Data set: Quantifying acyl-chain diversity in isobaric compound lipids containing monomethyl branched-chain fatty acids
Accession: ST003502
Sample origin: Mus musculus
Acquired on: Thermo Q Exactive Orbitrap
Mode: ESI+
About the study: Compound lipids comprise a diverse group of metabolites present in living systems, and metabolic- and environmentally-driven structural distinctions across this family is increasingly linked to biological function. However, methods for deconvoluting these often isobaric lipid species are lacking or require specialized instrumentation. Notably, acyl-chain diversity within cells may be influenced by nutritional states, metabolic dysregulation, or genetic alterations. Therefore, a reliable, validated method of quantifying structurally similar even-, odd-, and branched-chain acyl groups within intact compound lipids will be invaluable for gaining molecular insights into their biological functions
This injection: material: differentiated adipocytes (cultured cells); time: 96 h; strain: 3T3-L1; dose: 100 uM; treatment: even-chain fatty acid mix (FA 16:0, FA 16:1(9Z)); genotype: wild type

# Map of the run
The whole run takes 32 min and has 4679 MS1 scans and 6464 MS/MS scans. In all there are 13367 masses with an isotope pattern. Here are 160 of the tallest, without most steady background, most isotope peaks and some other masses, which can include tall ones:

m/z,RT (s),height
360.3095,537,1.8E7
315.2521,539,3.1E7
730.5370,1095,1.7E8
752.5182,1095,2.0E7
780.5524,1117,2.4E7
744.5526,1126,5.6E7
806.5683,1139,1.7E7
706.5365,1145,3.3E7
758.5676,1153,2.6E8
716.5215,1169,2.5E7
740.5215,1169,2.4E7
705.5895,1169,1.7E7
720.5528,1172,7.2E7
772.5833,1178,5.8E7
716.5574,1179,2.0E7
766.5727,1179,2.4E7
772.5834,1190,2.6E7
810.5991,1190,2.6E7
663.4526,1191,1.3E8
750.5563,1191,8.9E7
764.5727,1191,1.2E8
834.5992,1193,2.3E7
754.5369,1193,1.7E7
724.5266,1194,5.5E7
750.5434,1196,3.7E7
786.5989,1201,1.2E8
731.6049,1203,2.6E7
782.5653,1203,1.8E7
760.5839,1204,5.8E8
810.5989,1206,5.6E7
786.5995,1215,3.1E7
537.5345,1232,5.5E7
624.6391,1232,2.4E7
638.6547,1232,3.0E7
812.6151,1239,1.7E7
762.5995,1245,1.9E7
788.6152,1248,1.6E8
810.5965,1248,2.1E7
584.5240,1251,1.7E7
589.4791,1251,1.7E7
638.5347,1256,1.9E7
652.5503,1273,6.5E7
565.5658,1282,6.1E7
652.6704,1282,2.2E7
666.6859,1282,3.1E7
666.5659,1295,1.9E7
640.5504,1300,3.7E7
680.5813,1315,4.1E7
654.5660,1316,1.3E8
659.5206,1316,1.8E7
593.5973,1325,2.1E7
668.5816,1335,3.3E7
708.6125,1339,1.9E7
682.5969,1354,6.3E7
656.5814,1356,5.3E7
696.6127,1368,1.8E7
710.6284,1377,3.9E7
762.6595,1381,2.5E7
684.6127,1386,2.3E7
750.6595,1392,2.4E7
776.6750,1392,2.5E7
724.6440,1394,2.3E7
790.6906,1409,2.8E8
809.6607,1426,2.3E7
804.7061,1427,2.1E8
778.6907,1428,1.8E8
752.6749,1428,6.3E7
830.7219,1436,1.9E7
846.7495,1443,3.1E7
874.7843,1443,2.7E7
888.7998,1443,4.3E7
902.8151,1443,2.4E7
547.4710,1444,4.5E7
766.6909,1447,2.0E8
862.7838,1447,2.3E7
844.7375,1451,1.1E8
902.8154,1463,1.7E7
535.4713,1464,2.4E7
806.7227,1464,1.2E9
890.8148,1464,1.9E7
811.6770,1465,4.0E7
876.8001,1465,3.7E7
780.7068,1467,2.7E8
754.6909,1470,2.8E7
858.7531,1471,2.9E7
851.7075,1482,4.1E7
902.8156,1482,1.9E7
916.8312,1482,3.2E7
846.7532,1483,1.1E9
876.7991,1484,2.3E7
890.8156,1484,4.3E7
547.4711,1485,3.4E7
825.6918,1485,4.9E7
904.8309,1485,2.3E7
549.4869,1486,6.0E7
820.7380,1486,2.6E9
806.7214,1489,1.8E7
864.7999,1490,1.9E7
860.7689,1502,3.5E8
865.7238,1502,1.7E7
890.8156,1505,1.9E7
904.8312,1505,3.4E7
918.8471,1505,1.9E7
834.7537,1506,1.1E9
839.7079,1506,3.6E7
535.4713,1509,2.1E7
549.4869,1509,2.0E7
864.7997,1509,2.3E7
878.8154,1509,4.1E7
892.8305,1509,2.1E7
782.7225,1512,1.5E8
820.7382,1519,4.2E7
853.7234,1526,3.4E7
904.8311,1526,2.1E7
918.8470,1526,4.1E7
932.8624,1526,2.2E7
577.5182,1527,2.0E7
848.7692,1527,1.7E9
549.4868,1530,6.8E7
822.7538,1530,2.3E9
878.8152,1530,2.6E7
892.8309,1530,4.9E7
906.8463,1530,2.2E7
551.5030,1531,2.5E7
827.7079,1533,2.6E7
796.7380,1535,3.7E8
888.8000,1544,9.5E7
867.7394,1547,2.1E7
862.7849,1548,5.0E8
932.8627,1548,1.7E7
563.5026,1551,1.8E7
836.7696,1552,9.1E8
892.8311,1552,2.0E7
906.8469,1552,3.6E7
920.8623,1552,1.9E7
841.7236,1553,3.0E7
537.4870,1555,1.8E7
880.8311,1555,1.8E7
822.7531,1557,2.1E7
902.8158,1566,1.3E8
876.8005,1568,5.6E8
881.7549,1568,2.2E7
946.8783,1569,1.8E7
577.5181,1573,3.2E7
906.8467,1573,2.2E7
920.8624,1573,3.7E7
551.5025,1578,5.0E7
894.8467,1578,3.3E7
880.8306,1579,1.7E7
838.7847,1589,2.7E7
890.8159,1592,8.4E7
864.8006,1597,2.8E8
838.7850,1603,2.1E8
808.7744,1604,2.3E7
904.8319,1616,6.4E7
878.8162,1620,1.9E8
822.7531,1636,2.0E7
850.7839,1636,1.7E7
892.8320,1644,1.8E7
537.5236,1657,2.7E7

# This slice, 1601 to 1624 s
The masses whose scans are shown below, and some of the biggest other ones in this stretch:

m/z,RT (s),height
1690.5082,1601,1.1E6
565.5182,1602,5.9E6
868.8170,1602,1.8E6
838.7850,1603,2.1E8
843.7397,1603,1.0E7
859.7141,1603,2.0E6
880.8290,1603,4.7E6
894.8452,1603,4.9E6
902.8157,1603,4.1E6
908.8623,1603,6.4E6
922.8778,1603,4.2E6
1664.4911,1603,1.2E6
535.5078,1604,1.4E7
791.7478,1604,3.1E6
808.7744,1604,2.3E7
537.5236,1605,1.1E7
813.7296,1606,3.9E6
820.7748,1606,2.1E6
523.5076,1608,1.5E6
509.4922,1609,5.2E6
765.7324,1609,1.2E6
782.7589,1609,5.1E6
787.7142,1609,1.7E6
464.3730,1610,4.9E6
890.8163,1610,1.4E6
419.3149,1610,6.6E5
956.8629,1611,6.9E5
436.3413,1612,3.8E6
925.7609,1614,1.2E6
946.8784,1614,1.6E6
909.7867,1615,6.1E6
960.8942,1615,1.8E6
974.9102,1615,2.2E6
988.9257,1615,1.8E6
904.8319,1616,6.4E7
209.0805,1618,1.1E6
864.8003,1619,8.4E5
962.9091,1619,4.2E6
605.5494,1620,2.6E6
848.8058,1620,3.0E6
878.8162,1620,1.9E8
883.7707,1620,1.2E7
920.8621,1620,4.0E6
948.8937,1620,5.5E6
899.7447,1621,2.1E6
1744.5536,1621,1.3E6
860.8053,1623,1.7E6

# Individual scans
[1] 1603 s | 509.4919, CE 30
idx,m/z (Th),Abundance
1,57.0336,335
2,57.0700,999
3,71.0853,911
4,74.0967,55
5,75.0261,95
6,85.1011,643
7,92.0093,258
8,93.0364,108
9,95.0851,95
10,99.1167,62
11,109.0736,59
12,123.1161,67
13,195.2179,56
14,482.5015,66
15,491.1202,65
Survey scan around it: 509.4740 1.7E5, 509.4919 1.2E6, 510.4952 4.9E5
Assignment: Tentative composition C33H65O3+. Estimated probability 0.80.
Peaks: 57.0336 C3H5O+ | 57.0700 C4H9+ | 71.0853 C5H11+ | 85.1011 C6H13+ | 95.0851 C7H11+ | 99.1167 C7H15+ | 123.1161 C9H15+

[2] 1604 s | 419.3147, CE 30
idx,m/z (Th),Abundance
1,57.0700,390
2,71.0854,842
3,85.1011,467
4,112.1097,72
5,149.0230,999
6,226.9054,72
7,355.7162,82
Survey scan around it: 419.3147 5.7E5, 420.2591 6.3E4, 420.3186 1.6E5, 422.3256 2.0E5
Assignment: The ion is C26H43O4+. Estimated probability 1.00. Likely class: Benzene and substituted derivatives.
Peaks: 57.0700 C4H9+ | 71.0854 C5H11+ | 85.1011 C6H13+ | 149.0230 C8H5O3+

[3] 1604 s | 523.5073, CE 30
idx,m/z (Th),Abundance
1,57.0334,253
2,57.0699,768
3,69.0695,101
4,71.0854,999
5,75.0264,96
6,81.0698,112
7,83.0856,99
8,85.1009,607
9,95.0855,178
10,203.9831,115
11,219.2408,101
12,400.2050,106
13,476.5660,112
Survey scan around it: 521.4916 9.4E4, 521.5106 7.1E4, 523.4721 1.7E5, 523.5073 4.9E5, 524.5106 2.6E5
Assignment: Tentative composition C34H67O3+. Estimated probability 0.62.
Peaks: 57.0334 C3H5O+ | 57.0699 C4H9+ | 69.0695 C5H9+ | 71.0854 C5H11+ | 81.0698 C6H9+ | 83.0856 C6H11+ | 85.1009 C6H13+ | 95.0855 C7H11+

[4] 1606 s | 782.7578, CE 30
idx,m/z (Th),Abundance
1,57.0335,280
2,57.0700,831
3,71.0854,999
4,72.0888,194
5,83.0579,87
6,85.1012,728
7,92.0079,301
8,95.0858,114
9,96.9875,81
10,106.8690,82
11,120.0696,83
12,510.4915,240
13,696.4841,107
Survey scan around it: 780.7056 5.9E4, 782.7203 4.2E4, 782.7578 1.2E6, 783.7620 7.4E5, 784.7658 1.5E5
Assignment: Likely formula C49H96O5 ([M+NH4]+, ion C49H100NO5+). Estimated probability 0.90. Likely class: Glycerolipids.
Peaks: 57.0335 C3H5O+ | 57.0700 C4H9+ | 71.0854 C5H11+ | 85.1012 C6H13+ | 95.0858 C7H11+

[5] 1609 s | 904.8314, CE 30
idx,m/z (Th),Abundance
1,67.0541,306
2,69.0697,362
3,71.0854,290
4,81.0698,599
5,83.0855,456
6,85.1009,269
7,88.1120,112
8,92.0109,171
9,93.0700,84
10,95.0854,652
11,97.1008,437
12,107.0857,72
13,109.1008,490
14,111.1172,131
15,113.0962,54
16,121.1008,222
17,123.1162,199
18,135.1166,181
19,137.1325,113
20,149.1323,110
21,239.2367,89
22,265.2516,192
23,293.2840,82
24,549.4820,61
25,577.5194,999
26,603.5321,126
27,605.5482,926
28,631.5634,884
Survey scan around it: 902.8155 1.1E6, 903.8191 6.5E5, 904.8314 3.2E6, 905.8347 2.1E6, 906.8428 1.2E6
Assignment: The ion is C57H110NO6+. Estimated probability 1.00. Likely class: Glycerolipids.
Peaks: 67.0541 C5H7+ | 69.0697 C5H9+ | 71.0854 C5H11+ | 81.0698 C6H9+ | 83.0855 C6H11+ | 85.1009 C6H13+ | 93.0700 C7H9+ | 95.0854 C7H11+ | 97.1008 C7H13+ | 107.0857 C8H11+ | 109.1008 C8H13+ | 111.1172 C8H15+ | 113.0962 C7H13O+ | 121.1008 C9H13+ | 123.1162 C9H15+ | 135.1166 C10H15+ | 137.1325 C10H17+ | 149.1323 C11H17+ | 239.2367 C16H31O+ | 265.2516 C18H33O+ | 293.2840 C20H37O+ | 577.5194 C37H69O4+ | 603.5321 C39H71O4+ | 605.5482 C39H73O4+ | 631.5634 C41H75O4+

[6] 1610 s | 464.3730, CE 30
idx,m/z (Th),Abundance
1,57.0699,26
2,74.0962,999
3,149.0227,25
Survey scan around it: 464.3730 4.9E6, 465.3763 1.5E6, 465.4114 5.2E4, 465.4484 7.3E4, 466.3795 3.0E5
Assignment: Tentative composition C28H50NO4+. Estimated probability 0.78.
Peaks: 74.0962 C4H12N+

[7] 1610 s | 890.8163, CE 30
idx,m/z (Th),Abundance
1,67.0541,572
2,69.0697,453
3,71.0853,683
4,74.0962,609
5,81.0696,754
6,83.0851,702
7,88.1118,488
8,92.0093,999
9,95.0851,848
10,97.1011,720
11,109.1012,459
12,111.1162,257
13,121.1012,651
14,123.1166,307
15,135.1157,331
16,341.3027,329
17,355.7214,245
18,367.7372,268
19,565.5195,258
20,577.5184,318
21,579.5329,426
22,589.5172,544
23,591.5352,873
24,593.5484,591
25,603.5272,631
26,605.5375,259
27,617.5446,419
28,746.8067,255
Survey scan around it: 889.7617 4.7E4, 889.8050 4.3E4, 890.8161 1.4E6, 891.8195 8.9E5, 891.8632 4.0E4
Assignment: The ion is C56H108NO6+. Estimated probability 0.99. Likely class: Glycerolipids.
Peaks: 67.0541 C5H7+ | 69.0697 C5H9+ | 71.0853 C5H11+ | 81.0696 C6H9+ | 83.0851 C6H11+ | 95.0851 C7H11+ | 97.1011 C7H13+ | 109.1012 C8H13+ | 111.1162 C8H15+ | 121.1012 C9H13+ | 123.1166 C9H15+ | 135.1157 C10H15+ | 565.5195 C36H69O4+ | 577.5184 C37H69O4+ | 579.5329 C37H71O4+ | 589.5172 C38H69O4+ | 591.5352 C38H71O4+ | 593.5484 C38H73O4+ | 605.5375 C38H71NO4+•

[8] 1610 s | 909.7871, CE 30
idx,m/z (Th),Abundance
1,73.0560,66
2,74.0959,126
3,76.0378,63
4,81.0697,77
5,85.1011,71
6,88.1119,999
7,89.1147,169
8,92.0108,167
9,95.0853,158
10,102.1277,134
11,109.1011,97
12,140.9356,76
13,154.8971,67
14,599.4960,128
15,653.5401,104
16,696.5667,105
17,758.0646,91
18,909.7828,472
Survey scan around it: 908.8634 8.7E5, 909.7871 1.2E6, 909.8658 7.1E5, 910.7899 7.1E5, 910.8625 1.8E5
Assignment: Elutes with scan 5, and together they fit one molecule, C57H106O6, as [M+NH4]+ there and [M+Na]+ here. That would make the ion C57H106NaO6+.

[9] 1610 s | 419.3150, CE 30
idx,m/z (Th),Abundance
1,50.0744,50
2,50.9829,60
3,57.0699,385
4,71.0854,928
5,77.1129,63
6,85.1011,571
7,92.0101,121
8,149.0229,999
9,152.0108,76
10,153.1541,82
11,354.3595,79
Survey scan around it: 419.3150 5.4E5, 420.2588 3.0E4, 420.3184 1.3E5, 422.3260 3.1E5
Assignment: Likely formula C26H42O4 ([M+H]+, ion C26H43O4+). Estimated probability 0.96. Likely class: Benzene and substituted derivatives.
Peaks: 57.0699 C4H9+ | 71.0854 C5H11+ | 85.1011 C6H13+ | 149.0229 C8H5O3+

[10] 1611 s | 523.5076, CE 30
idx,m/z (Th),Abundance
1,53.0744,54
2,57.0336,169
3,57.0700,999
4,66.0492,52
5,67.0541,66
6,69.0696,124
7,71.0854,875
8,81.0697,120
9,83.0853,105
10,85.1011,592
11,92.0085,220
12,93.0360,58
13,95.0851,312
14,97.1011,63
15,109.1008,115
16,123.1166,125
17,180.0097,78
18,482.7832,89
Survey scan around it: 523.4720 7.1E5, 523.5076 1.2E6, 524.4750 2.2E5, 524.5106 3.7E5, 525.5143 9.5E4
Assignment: Tentative composition C34H67O3+. Estimated probability 0.62.
Peaks: 57.0336 C3H5O+ | 57.0700 C4H9+ | 67.0541 C5H7+ | 69.0696 C5H9+ | 71.0854 C5H11+ | 81.0697 C6H9+ | 83.0853 C6H11+ | 85.1011 C6H13+ | 95.0851 C7H11+ | 97.1011 C7H13+ | 109.1008 C8H13+ | 123.1166 C9H15+

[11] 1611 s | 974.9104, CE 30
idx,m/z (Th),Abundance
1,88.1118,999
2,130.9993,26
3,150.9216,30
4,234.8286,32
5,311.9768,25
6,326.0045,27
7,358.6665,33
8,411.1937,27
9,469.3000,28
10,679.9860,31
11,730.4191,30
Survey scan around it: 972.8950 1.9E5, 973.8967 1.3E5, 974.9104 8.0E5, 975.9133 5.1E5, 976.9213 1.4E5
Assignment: Tentative composition C62H120NO6+. Estimated probability 0.74. Likely class: Glycerolipids.

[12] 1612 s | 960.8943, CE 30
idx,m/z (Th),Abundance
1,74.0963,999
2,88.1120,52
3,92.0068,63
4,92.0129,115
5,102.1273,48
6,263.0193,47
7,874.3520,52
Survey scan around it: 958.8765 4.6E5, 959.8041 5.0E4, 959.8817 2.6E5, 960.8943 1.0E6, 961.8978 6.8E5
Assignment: Tentative composition C61H118NO6+. Estimated probability 0.81. Likely class: Glycerolipids.

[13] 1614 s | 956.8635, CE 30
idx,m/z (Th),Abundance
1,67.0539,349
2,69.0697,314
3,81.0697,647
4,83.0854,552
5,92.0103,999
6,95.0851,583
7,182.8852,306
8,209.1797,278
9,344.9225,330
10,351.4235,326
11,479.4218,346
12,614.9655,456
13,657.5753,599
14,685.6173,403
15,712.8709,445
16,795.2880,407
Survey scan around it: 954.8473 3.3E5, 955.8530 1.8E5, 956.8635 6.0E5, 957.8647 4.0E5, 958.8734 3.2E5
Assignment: Tentative composition C61H114NO6+.

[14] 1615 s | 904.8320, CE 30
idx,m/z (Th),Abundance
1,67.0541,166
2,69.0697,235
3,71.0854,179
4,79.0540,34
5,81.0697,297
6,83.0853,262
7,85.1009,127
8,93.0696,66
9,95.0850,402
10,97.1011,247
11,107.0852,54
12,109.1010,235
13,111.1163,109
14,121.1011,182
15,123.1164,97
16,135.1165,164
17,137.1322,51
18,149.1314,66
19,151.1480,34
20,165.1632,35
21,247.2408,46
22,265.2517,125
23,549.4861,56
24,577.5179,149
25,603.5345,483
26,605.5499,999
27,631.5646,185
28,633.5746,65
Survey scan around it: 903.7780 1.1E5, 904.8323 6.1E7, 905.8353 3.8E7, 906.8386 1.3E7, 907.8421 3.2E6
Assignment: Lipid: TG 54:2 (C57H106O6, [M+NH4]+).
Peaks: 67.0541 C5H7+ | 69.0697 C5H9+ | 71.0854 C5H11+ | 81.0697 C6H9+ | 83.0853 C6H11+ | 85.1009 C6H13+ | 93.0696 C7H9+ | 95.0850 C7H11+ | 97.1011 C7H13+ | 107.0852 C8H11+ | 109.1010 C8H13+ | 111.1163 C8H15+ | 121.1011 C9H13+ | 123.1164 C9H15+ | 135.1165 C10H15+ | 137.1322 C10H17+ | 149.1314 C11H17+ | 247.2408 C18H31+ | 265.2517 C18H33O+ | 549.4861 C35H65O4+ | 577.5179 C37H69O4+ | 603.5345 C39H71O4+ | 605.5499 C39H73O4+ | 631.5646 C41H75O4+

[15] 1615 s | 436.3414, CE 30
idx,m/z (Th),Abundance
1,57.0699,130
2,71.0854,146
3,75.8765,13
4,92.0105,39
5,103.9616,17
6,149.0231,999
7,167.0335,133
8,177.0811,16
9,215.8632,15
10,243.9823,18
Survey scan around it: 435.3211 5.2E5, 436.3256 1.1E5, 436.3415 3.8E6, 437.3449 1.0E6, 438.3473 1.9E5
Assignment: Likely formula C26H42O4 ([M+NH4]+, ion C26H46NO4+). Estimated probability 0.92. Likely class: Benzene and substituted derivatives.
Peaks: 57.0699 C4H9+ | 71.0854 C5H11+ | 149.0231 C8H5O3+ | 167.0335 C8H7O4+
Possible structures for C26H42O4 [M+NH4]+ (probability): 11% Dinonyl phthalate, CCCCCCCCCOC(=O)c1ccccc1C(=O)OCCCCCCCCC | 5% Octyl decyl phthalate, CCCCCCCCCCOC(=O)c1ccccc1C(=O)OCCCCCCCC | 4% 1-O-heptyl 2-O-undecyl benzene-1,2-dicarboxylate, CCCCCCCCCCCOC(=O)c1ccccc1C(=O)OCCCCCCC | 3% bis(2-ethylheptyl) benzene-1,2-dicarboxylate, CCCCCC(CC)COC(=O)c1ccccc1C(=O)OCC(CC)CCCCC | 77% none of these

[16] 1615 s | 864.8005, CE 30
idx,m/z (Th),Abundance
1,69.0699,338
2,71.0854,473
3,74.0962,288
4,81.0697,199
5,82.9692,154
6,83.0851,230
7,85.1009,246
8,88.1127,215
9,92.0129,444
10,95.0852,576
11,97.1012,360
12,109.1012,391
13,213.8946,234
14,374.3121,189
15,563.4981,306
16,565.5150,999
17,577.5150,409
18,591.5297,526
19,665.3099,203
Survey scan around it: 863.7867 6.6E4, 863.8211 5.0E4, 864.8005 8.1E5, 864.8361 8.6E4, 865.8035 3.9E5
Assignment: The ion is C54H106NO6+. Estimated probability 1.00. Likely class: Glycerolipids.
Peaks: 69.0699 C5H9+ | 71.0854 C5H11+ | 81.0697 C6H9+ | 83.0851 C6H11+ | 85.1009 C6H13+ | 95.0852 C7H11+ | 97.1012 C7H13+ | 109.1012 C8H13+

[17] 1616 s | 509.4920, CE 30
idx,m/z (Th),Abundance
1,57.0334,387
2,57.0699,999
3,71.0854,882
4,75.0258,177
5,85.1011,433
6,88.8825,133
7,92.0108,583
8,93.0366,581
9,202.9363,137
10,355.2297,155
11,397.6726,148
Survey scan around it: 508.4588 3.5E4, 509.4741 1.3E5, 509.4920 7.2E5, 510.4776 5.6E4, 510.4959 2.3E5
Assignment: By mass alone: 85.1011 C6H13+, 71.0854 C5H11+, 57.0699 C4H9+, 57.0334 C3H5O+. No confident formula. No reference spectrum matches.

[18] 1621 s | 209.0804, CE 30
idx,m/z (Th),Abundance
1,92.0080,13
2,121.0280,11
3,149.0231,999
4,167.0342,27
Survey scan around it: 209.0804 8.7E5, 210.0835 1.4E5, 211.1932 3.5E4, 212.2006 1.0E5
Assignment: Likely formula C11H12O4 ([M+H]+, ion C11H13O4+). Estimated probability 1.00. Likely class: Benzene and substituted derivatives.
Peaks: 149.0231 C8H5O3+
Possible structures for C11H12O4 [M+H]+ (probability): 27% 2-propoxycarbonylbenzoic acid, CCCOC(=O)c1ccccc1C(=O)O | 73% none of these

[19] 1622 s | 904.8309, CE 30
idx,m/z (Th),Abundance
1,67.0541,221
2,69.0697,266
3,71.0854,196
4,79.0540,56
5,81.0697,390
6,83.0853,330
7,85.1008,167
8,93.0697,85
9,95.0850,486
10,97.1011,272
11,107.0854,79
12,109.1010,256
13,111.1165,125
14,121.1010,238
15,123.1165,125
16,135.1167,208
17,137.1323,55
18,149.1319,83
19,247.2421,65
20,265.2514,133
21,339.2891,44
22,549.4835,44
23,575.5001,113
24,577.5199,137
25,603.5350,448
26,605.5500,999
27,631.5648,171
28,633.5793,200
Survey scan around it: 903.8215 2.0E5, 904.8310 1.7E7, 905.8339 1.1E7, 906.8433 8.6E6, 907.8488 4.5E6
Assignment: Lipid: TG 54:2 (C57H106O6, [M+NH4]+). Sum composition; the individual chains are not resolved.
Peaks: 67.0541 C5H7+ | 69.0697 C5H9+ | 71.0854 C5H11+ | 79.0540 C6H7+ | 81.0697 C6H9+ | 83.0853 C6H11+ | 85.1008 C6H13+ | 93.0697 C7H9+ | 95.0850 C7H11+ | 97.1011 C7H13+ | 107.0854 C8H11+ | 109.1010 C8H13+ | 111.1165 C8H15+ | 121.1010 C9H13+ | 123.1165 C9H15+ | 135.1167 C10H15+ | 137.1323 C10H17+ | 149.1319 C11H17+ | 247.2421 C18H31+ | 265.2514 C18H33O+ | 339.2891 C21H39O3+ | 575.5001 C37H67O4+ | 603.5350 C39H71O4+ | 605.5500 C39H73O4+ | 631.5648 C41H75O4+ | 633.5793 C41H77O4+

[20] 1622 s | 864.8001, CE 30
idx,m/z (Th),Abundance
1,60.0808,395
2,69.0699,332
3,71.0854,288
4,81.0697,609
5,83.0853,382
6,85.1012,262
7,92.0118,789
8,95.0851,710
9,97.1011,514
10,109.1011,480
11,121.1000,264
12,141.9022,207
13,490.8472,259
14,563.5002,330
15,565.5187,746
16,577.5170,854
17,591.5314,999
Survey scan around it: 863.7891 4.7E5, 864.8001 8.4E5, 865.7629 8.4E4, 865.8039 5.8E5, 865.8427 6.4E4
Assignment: The ion is C54H106NO6+. Estimated probability 1.00. Likely class: Glycerolipids.
Peaks: 69.0699 C5H9+ | 71.0854 C5H11+ | 81.0697 C6H9+ | 83.0853 C6H11+ | 85.1012 C6H13+ | 95.0851 C7H11+ | 97.1011 C7H13+ | 109.1011 C8H13+ | 121.1000 C9H13+ | 563.5002 C36H67O4+ | 565.5187 C36H69O4+ | 577.5170 C37H69O4+ | 591.5314 C38H71O4+

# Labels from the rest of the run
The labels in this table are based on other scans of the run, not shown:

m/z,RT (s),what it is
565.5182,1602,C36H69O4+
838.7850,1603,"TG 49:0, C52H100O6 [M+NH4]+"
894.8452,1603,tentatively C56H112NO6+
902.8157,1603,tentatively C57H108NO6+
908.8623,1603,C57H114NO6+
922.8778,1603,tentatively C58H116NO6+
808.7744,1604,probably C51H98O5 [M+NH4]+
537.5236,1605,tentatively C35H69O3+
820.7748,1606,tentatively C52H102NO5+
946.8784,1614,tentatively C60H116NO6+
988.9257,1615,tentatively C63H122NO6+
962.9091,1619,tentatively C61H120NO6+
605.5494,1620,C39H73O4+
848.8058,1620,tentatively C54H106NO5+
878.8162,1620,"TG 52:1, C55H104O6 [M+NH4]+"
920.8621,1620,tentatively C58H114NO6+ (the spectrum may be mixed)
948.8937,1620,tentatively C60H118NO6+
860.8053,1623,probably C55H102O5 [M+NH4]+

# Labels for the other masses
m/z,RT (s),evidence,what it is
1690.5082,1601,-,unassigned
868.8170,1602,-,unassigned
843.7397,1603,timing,probably [M+Na]+ of the molecule that gives 838.7850 (TG 49:0)
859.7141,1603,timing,probably [M+K]+ of the molecule that gives 838.7850 (TG 49:0)
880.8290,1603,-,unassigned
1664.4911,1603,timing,probably [2M+Na]+ of the molecule that gives 838.7850 (TG 49:0)
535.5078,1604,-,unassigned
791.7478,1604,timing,probably [M+H]+ of the molecule that gives 808.7744 (C51H98O5)
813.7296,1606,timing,probably [M+Na]+ of the molecule that gives 808.7744 (C51H98O5)
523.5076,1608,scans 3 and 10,tentatively C34H67O3+
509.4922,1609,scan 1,tentatively C33H65O3+
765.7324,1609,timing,probably [M+H]+ of the molecule that gives 782.7589 (C49H96O5)
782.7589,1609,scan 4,probably C49H96O5 [M+NH4]+
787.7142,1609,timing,probably [M+Na]+ of the molecule that gives 782.7589 (C49H96O5)
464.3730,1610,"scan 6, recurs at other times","tentatively C28H50NO4+ (perhaps background, or a peak's tail)"
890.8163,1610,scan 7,C56H108NO6+
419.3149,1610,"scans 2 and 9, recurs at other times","probably C26H42O4 [M+H]+ (perhaps background, or a peak's tail)"
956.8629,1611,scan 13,tentatively C61H114NO6+
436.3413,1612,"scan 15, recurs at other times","probably C26H42O4 [M+NH4]+ (perhaps background, or a peak's tail)"
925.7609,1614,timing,probably [M+K]+ of the molecule that gives 904.8319 (TG 54:2)
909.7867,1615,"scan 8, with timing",probably [M+Na]+ of the molecule that gives 904.8319 (TG 54:2)
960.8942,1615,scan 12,tentatively C61H118NO6+
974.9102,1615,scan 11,tentatively C62H120NO6+
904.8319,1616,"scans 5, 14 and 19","TG 54:2, C57H106O6 [M+NH4]+"
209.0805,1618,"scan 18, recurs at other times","probably C11H12O4 [M+H]+ (perhaps background, or a peak's tail)"
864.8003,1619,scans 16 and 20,C54H106NO6+
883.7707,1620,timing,probably [M+Na]+ of the molecule that gives 878.8162 (TG 52:1)
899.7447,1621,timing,probably [M+K]+ of the molecule that gives 878.8162 (TG 52:1)
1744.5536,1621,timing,probably [2M+Na]+ of the molecule that gives 878.8162 (TG 52:1)

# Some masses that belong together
- At 1603 s, 4 masses probably come from one molecule, TG 49:0 (C52H100O6): 838.7850 [M+NH4]+, 843.7397 [M+Na]+, 859.7141 [M+K]+ and 1664.4911 [2M+Na]+.
- At 1604 s, 3 masses probably come from one molecule, C51H98O5: 808.7744 [M+NH4]+, 791.7478 [M+H]+ and 813.7296 [M+Na]+.
- At 1609 s, 3 masses probably come from one molecule, C49H96O5: 782.7589 [M+NH4]+, 765.7324 [M+H]+ and 787.7142 [M+Na]+.
- At 1616 s, 3 masses probably come from one molecule, TG 54:2 (C57H106O6): 904.8319 [M+NH4]+, 909.7867 [M+Na]+ and 925.7609 [M+K]+.
- At 1620 s, 4 masses probably come from one molecule, TG 52:1 (C55H104O6): 878.8162 [M+NH4]+, 883.7707 [M+Na]+, 899.7447 [M+K]+ and 1744.5536 [2M+Na]+.